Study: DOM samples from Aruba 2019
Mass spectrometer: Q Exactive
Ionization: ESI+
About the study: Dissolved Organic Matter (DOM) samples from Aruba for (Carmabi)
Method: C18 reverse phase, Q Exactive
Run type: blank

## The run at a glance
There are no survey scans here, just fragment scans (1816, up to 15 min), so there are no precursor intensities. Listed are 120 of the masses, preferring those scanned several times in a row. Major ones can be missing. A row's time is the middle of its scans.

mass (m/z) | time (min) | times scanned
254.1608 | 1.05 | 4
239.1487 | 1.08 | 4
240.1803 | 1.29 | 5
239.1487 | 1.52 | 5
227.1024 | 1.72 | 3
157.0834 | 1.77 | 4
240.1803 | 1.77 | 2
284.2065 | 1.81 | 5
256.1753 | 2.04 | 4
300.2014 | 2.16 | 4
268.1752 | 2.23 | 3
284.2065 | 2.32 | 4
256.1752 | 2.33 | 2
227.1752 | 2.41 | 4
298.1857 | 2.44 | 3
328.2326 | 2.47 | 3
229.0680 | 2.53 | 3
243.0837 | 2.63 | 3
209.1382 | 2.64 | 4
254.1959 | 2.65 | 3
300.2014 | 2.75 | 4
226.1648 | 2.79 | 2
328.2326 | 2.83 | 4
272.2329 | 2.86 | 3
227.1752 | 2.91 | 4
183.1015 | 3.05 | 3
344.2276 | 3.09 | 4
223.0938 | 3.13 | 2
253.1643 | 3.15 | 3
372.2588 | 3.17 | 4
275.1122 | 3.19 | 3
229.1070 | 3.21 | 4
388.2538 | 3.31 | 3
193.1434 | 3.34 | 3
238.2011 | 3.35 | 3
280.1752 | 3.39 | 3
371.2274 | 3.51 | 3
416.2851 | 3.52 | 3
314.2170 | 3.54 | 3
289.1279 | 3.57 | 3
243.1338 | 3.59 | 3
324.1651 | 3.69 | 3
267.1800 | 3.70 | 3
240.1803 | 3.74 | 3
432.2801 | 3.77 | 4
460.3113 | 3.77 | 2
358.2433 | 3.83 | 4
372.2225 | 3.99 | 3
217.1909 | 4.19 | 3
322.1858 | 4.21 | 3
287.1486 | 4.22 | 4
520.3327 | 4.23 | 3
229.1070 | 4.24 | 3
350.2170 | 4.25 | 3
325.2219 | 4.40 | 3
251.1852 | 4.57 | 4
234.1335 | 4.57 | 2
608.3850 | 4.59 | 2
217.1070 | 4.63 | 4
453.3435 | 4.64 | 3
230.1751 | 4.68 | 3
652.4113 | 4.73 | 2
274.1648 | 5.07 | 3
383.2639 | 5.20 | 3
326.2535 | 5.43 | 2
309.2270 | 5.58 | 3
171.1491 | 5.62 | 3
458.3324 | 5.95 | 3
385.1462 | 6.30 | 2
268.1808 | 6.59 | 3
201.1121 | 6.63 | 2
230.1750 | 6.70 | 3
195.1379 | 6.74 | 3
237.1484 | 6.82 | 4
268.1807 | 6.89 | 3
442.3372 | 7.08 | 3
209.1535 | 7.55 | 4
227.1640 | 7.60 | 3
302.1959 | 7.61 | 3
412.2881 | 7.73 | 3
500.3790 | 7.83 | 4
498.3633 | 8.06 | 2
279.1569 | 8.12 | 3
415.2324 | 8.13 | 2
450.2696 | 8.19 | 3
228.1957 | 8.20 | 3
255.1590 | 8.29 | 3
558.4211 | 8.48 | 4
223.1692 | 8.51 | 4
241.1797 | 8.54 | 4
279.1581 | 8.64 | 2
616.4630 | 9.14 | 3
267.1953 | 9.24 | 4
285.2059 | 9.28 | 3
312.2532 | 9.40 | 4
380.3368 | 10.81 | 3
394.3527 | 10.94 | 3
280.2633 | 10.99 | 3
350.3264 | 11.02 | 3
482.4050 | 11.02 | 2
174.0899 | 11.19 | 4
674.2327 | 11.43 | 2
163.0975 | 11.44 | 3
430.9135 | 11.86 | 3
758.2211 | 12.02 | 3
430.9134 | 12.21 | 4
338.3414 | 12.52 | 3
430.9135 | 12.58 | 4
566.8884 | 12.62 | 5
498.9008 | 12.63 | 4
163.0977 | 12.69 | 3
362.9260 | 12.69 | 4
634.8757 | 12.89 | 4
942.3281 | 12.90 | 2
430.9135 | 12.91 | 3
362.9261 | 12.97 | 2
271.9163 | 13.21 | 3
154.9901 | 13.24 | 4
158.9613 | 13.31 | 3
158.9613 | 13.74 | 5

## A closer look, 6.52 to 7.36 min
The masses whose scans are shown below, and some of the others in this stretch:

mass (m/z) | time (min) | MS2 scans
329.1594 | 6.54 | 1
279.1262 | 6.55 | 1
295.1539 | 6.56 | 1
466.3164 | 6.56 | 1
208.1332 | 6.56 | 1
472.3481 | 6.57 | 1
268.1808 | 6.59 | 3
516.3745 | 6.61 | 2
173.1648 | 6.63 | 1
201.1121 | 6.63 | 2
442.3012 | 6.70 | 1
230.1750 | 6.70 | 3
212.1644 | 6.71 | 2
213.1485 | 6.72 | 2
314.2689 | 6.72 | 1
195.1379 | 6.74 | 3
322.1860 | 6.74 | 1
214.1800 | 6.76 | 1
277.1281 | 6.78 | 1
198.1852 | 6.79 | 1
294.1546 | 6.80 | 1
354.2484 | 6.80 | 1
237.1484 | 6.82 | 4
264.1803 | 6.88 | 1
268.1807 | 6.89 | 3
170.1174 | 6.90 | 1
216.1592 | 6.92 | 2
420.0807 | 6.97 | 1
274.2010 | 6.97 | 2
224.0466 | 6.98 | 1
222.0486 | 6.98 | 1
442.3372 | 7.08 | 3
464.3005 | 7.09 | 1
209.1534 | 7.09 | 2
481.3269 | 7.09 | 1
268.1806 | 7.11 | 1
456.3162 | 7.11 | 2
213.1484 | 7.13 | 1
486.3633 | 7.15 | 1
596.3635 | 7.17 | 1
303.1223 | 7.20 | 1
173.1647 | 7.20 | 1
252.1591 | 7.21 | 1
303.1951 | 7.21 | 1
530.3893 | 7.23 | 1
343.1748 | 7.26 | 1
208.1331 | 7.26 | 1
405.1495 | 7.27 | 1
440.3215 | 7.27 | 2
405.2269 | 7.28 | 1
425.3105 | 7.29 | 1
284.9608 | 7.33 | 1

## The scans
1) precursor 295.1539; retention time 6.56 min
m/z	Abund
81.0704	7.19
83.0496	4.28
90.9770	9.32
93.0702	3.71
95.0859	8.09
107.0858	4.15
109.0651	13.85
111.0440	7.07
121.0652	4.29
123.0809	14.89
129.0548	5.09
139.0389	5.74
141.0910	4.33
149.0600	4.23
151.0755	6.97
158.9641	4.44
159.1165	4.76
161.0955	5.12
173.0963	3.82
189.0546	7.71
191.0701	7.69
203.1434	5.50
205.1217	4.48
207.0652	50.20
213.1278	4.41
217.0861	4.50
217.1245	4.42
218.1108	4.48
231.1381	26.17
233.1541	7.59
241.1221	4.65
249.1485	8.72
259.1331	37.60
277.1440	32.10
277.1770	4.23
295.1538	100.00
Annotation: Fragments: 259.1331 C16H19O3+, 207.0652 C11H11O4+. Ion C16H23O5+, likely [M+H]+ of C16H22O5; structure open. Estimated probability 0.82.

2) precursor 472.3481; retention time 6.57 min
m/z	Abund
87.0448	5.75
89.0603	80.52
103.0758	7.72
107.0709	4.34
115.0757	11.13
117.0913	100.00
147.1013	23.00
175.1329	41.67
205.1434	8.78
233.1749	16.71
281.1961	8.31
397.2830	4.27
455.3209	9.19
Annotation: Peaks explained: 233.1749 C12H25O4+, 175.1329 C9H19O3+, 147.1013 C7H15O3+, 117.0913 C6H13O2+, 115.0757 C6H11O2+, 89.0603 C4H9O2+. Ion C22H50NO9+, likely [M+NH4]+ of C22H46O9; structure open. Estimated probability 0.99. Likely class: Organooxygen compounds.
Structure candidates for C22H46O9 [M+NH4]+, most likely first:
CC(CO)OCC(C)OCC(C)OCC(C)OCC(C)OCC(C)OCCOCCO (in silico): 9%
COCC(O)COC(C)COC(C)COC(C)COC(C)COC(C)COC(C)CO: 4%
other: 87%

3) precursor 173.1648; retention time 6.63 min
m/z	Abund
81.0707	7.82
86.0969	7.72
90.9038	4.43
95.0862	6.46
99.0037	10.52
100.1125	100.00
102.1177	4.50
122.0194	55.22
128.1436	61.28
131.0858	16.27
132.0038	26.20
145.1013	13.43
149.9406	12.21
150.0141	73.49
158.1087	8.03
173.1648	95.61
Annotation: Mass differences fit CH3NO to 128.1436. Ion formula probably C9H21N2O+. This spectrum alone may not be enough to confirm it.

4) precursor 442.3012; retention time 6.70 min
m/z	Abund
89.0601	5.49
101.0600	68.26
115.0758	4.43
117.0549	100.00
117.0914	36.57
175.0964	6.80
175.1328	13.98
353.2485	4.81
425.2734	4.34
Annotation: Assigned ions: 175.1328 C9H19O3+, 117.0914 C6H13O2+, 117.0549 C5H9O3+, 101.0600 C5H9O2+. Ion C20H44NO9+, likely [M+NH4]+ of C20H40O9; structure open. Estimated probability 0.94.

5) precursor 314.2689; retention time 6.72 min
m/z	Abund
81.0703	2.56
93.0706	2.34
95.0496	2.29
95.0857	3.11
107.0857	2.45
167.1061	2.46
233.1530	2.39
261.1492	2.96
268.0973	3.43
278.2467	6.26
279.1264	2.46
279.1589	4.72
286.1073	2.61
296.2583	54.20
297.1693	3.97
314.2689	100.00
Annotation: Mass differences fit H2O to 296.2583. Peaks explained: 296.2583 C18H34NO2+, 95.0857 C7H11+. Ion C18H36NO3+, likely [M+H]+ of C18H35NO3; structure open. Estimated probability 0.81.

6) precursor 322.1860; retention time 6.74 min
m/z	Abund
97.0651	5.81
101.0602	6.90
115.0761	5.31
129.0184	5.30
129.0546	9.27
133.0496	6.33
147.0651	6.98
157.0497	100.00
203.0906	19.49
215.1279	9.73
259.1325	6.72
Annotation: Ion formula probably C14H28NO7+. A better scan would help confirm this. Estimated probability 0.69.

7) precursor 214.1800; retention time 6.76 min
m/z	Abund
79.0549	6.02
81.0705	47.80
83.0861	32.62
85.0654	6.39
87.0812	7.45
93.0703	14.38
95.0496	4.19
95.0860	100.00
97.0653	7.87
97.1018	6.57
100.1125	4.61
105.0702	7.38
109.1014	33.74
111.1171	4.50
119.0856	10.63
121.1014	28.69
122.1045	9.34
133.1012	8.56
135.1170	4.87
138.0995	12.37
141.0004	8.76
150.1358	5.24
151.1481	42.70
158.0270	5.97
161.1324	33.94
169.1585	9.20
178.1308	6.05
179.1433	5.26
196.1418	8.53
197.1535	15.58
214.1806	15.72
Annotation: Assigned product ions: 95.0860 C7H11+, 81.0705 C6H9+. Ion formula C12H24NO2+; adduct and structure open. Estimated probability 0.99.

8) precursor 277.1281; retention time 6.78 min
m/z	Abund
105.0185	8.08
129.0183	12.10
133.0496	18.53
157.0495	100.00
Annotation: Assigned ions: 157.0495 C7H9O4+, 133.0496 C5H9O4+, 129.0183 C5H5O4+, 105.0185 C3H5O4+. [M+H]+ of Triethyl citrate (C12H20O7); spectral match. CCOC(=O)CC(O)(CC(=O)OCC)C(=O)OCC

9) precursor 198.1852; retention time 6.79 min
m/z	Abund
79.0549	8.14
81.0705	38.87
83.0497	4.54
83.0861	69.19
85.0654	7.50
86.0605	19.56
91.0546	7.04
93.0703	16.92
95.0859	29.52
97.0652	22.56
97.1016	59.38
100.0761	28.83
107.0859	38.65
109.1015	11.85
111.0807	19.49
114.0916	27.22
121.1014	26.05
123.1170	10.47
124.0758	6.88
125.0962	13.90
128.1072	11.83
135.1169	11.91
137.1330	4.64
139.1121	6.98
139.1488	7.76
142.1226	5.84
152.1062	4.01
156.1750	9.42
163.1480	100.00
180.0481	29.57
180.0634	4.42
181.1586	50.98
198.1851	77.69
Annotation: Fragments: 181.1586 C12H21O+, 163.1480 C12H19+, 97.1016 C7H13+, 83.0861 C6H11+. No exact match. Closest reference: 3-hydroxylauric acid, CCCCCCCCCC(O)CC(=O)O ([M+H-H2O]+ 199.1693), shifted by -0.9840 (+HN -O). Ion formula C12H24NO+. Probably O replaced by NH (such as acid to amide); the site is not known. The scaffold is a hypothesis.

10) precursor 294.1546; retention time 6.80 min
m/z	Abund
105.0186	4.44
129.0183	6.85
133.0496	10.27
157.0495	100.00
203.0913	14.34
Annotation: Appears at about the same time as scan 8, and the two masses fit one molecule, C12H20O7, as [M+H]+ there and [M+NH4]+ here. Assigned product ions: 203.0913 C9H15O5+, 157.0495 C7H9O4+, 133.0496 C5H9O4+, 129.0183 C5H5O4+, 105.0186 C3H5O4+. Putatively Triethyl citrate (C12H20O7, [M+NH4]+): CCOC(=O)CC(O)(CC(=O)OCC)C(=O)OCC

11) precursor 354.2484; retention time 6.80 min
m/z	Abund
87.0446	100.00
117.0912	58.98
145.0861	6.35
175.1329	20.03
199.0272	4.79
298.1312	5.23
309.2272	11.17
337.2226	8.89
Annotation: Fragments: 337.2226 C16H33O7+, 309.2272 C15H33O6+, 175.1329 C9H19O3+, 145.0861 C7H13O3+, 117.0912 C6H13O2+, 87.0446 C4H7O2+. Ion C16H36NO7+, likely [M+NH4]+ of C16H32O7; structure open. Estimated probability 0.97.
Structure candidates for C16H32O7 [M+NH4]+, most likely first:
CC(O)COC(C)COC(C)COC(C)COC(C)COC=O (in silico): 8%
O=COCCCOCCCOCCCOCCCOCCCO (in silico): 6%
other: 86%

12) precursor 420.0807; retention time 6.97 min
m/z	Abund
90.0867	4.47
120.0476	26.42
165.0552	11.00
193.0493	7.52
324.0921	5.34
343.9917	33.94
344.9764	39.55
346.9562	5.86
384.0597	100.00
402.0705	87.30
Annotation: Mass differences fit H2O to 402.0705, 2 H2O to 384.0597. Formula candidates: C12H22NO13S+ 0.11. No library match.

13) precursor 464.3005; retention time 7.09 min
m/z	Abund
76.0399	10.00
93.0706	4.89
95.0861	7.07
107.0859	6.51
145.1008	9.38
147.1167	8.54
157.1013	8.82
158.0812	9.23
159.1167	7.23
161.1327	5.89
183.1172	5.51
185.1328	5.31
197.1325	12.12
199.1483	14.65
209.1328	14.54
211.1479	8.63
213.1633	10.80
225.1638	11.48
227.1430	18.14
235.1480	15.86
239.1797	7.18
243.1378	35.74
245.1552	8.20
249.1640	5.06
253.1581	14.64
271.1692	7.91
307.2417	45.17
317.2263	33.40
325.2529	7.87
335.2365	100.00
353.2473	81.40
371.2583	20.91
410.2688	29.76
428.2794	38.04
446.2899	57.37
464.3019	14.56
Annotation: Mass differences fit H2O to 446.2899, 2 H2O to 428.2794, 3 H2O to 410.2688. Peaks explained: 446.2899 C26H40NO5+, 353.2473 C24H33O2+, 307.2417 C23H31+. Ion C26H42NO6+, likely [M+H]+ of C26H41NO6; structure open. Estimated probability 0.96. Likely class: Steroids and steroid derivatives.
Structure candidates for C26H41NO6 [M+H]+, most likely first:
7-oxo-glycodeoxycholate, CC(CCC(=O)NCC(=O)O)C1CCC2C3C(=O)CC4CC(O)CCC4(C)C3CC(O)C12C: 50%
other: 50%

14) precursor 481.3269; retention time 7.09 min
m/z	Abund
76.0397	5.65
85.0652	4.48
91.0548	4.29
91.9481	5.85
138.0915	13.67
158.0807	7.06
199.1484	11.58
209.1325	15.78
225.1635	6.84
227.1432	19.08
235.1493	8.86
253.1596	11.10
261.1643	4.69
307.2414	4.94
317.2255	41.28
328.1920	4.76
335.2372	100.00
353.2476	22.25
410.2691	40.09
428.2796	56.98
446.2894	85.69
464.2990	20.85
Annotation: Appears at about the same time as scan 13, and together they fit one molecule, C26H41NO6, as [M+H]+ there and [M+NH4]+ here. Fragments: 428.2796 C26H38NO4+, 410.2691 C26H36NO3+, 353.2476 C24H33O2+, 335.2372 C24H31O+. [M+NH4]+ of C26H41NO6; a weak lead is 7-oxo-glycodeoxycholate, CC(CCC(=O)NCC(=O)O)C1CCC2C3C(=O)CC4CC(O)CCC4(C)C3CC(O)C12C or something close to it. Estimated probability 0.52. Likely class: Steroids and steroid derivatives.
Structure candidates for C26H41NO6 [M+NH4]+, most likely first:
7-oxo-glycodeoxycholate, CC(CCC(=O)NCC(=O)O)C1CCC2C3C(=O)CC4CC(O)CCC4(C)C3CC(O)C12C: 36%
other: 64%

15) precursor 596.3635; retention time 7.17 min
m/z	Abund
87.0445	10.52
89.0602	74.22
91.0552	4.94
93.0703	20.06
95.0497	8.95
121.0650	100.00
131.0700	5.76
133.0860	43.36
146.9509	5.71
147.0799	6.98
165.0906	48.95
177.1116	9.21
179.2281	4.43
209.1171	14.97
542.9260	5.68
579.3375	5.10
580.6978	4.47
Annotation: Assigned ions: 165.0906 C10H13O2+, 121.0650 C8H9O+, 89.0602 C4H9O2+. [M+NH4]+ of C28H50O12, probably OCCOCCOCCOCCOCCOCCOCCOCCOCCOCCOCCOc1ccccc1. Estimated probability 0.76. Likely class: Phenol ethers.
Structure candidates for C28H50O12 [M+NH4]+, most likely first:
OCCOCCOCCOCCOCCOCCOCCOCCOCCOCCOCCOc1ccccc1: 76%
other: 24%

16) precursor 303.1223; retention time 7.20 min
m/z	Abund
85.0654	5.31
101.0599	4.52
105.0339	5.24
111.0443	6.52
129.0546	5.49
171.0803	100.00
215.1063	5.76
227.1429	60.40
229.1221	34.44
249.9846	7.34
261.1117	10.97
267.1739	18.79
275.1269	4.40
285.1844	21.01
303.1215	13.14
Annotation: Fragment formulas: 261.1117 C15H17O4+, 229.1221 C15H17O2+, 171.0803 C12H11O+. Ion formula C17H19O5+; adduct and structure open. Estimated probability 0.98.

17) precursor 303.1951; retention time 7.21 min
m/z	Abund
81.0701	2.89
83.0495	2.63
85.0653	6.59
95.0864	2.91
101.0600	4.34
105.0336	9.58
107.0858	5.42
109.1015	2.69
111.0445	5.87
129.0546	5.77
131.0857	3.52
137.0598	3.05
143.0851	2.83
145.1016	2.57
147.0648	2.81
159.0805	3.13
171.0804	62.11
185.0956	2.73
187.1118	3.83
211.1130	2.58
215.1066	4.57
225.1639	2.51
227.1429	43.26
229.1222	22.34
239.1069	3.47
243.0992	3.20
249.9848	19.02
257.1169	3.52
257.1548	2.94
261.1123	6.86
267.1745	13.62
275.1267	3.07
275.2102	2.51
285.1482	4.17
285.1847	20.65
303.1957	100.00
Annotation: Assigned product ions: 285.1847 C19H25O2+, 229.1222 C15H17O2+, 227.1429 C16H19O+, 171.0804 C12H11O+. Ion formula C19H27O3+; adduct and structure open. Estimated probability 1.00.

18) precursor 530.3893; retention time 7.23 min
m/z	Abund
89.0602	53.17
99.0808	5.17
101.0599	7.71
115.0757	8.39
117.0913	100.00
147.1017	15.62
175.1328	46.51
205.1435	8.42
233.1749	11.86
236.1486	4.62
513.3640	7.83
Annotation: Fragments: 175.1328 C9H19O3+, 147.1017 C7H15O3+, 117.0913 C6H13O2+, 89.0602 C4H9O2+. Ion C25H56NO10+, likely [M+NH4]+ of C25H52O10; structure open. Estimated probability 0.97.
Structure candidates for C25H52O10 [M+NH4]+, most likely first:
CC(CO)OCC(C)OCC(C)OCC(C)OCC(C)OCC(C)OCC(C)OCCOCCO (in silico): 13%
COCC(O)COC(C)COC(C)COC(C)COC(C)COC(C)COC(C)COC(C)CO: 9%
CCOCCOCC(O)COC(C)COC(C)COC(C)COC(C)COC(C)COC(C)CO: 4%
other: 74%

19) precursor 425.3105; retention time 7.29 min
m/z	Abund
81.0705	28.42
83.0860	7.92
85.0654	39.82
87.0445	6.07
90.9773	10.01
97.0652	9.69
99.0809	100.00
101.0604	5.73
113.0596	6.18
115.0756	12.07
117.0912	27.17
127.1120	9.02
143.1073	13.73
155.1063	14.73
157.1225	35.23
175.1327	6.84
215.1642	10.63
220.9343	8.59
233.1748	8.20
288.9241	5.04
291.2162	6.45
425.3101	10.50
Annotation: Peaks explained: 157.1225 C9H17O2+, 99.0809 C6H11O+, 85.0654 C5H9O+. Ion C21H45O8+, likely [M+H]+ of C21H44O8; structure open. Estimated probability 0.90.

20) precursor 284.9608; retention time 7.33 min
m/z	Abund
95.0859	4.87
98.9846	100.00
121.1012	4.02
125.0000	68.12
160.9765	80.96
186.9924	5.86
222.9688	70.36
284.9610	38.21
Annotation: Formula C6H12Cl3O4P, ion [M+H]+. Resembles Tris(2-chloroethyl) phosphate (C(CCl)OP(=O)(OCCCl)OCCCl) but not peak for peak; possibly an isomer. Class: Organic acids and derivatives / Organic phosphoric acids and derivatives.

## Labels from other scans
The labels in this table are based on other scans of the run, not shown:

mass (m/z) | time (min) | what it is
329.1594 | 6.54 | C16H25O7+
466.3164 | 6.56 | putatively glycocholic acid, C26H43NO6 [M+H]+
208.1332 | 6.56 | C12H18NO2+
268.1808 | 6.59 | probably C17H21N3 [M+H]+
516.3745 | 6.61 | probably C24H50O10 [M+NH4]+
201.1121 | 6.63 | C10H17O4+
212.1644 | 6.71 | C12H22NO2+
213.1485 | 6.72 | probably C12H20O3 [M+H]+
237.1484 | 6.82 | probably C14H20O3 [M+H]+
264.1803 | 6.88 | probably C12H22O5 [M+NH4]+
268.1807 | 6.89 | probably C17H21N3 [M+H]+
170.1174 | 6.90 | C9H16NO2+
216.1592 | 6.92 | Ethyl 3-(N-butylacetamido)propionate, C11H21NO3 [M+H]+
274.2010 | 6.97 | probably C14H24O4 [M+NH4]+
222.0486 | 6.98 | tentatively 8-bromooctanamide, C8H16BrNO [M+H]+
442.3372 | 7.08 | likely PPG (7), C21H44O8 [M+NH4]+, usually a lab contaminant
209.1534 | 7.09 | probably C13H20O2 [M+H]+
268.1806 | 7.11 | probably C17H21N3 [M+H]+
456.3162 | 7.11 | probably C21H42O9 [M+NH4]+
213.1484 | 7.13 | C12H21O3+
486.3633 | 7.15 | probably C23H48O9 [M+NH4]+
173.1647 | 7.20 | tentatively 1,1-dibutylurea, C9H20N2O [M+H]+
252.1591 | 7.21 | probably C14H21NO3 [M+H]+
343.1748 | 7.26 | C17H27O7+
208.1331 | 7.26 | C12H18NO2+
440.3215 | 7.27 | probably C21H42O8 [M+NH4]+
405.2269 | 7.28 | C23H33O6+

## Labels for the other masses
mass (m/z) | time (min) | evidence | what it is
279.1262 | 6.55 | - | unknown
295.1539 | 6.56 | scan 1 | probably C16H22O5 [M+H]+
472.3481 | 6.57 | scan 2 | probably C22H46O9 [M+NH4]+
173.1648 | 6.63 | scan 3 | tentatively C9H21N2O+
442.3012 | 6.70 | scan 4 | probably C20H40O9 [M+NH4]+
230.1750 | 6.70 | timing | probably [M+NH4]+ of the molecule that gives 213.1485 (C12H20O3)
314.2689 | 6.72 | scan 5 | probably C18H35NO3 [M+H]+
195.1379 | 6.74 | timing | probably [M+H-H2O]+ of the molecule that gives 213.1485 (C12H20O3)
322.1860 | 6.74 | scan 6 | tentatively C14H28NO7+
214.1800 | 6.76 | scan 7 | C12H24NO2+
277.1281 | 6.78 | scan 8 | putatively Triethyl citrate, C12H20O7 [M+H]+, usually a lab contaminant
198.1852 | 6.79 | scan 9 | C12H24NO+
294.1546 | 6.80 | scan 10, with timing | probably [M+NH4]+ of the molecule that gives 277.1281 (putatively Triethyl citrate), usually a lab contaminant
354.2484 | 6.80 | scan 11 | probably C16H32O7 [M+NH4]+
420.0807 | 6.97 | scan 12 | unknown
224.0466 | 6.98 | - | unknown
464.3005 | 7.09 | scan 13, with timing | probably [M+H]+ of the molecule that gives 481.3269 (tentatively 7-oxo-glycodeoxycholate or an isomer)
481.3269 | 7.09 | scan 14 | tentatively 7-oxo-glycodeoxycholate or an isomer, C26H41NO6 [M+NH4]+
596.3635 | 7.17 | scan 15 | likely OCCOCCOCCOCCOCCOCCOCCOCCOCCOCCOCCOc1ccccc1, C28H50O12 [M+NH4]+, usually a lab contaminant
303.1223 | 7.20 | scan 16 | C17H19O5+
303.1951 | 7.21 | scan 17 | C19H27O3+
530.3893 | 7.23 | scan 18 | probably C25H52O10 [M+NH4]+
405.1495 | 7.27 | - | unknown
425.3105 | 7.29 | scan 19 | probably C21H44O8 [M+H]+
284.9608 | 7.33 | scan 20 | tentatively Tris(2-chloroethyl) phosphate or an isomer, C6H12Cl3O4P [M+H]+, usually a lab contaminant

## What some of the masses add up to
- At 6.72 min, 3 masses probably come from one molecule, C12H20O3: 213.1485 [M+H]+, 230.1750 [M+NH4]+ and 195.1379 [M+H-H2O]+.
- At 6.78 min, 2 masses probably come from one molecule, putatively Triethyl citrate (C12H20O7), usually a lab contaminant: 277.1281 [M+H]+ and 294.1546 [M+NH4]+.
- At 7.09 min, 2 masses probably come from one molecule, tentatively 7-oxo-glycodeoxycholate or an isomer (C26H41NO6): 481.3269 [M+NH4]+ and 464.3005 [M+H]+.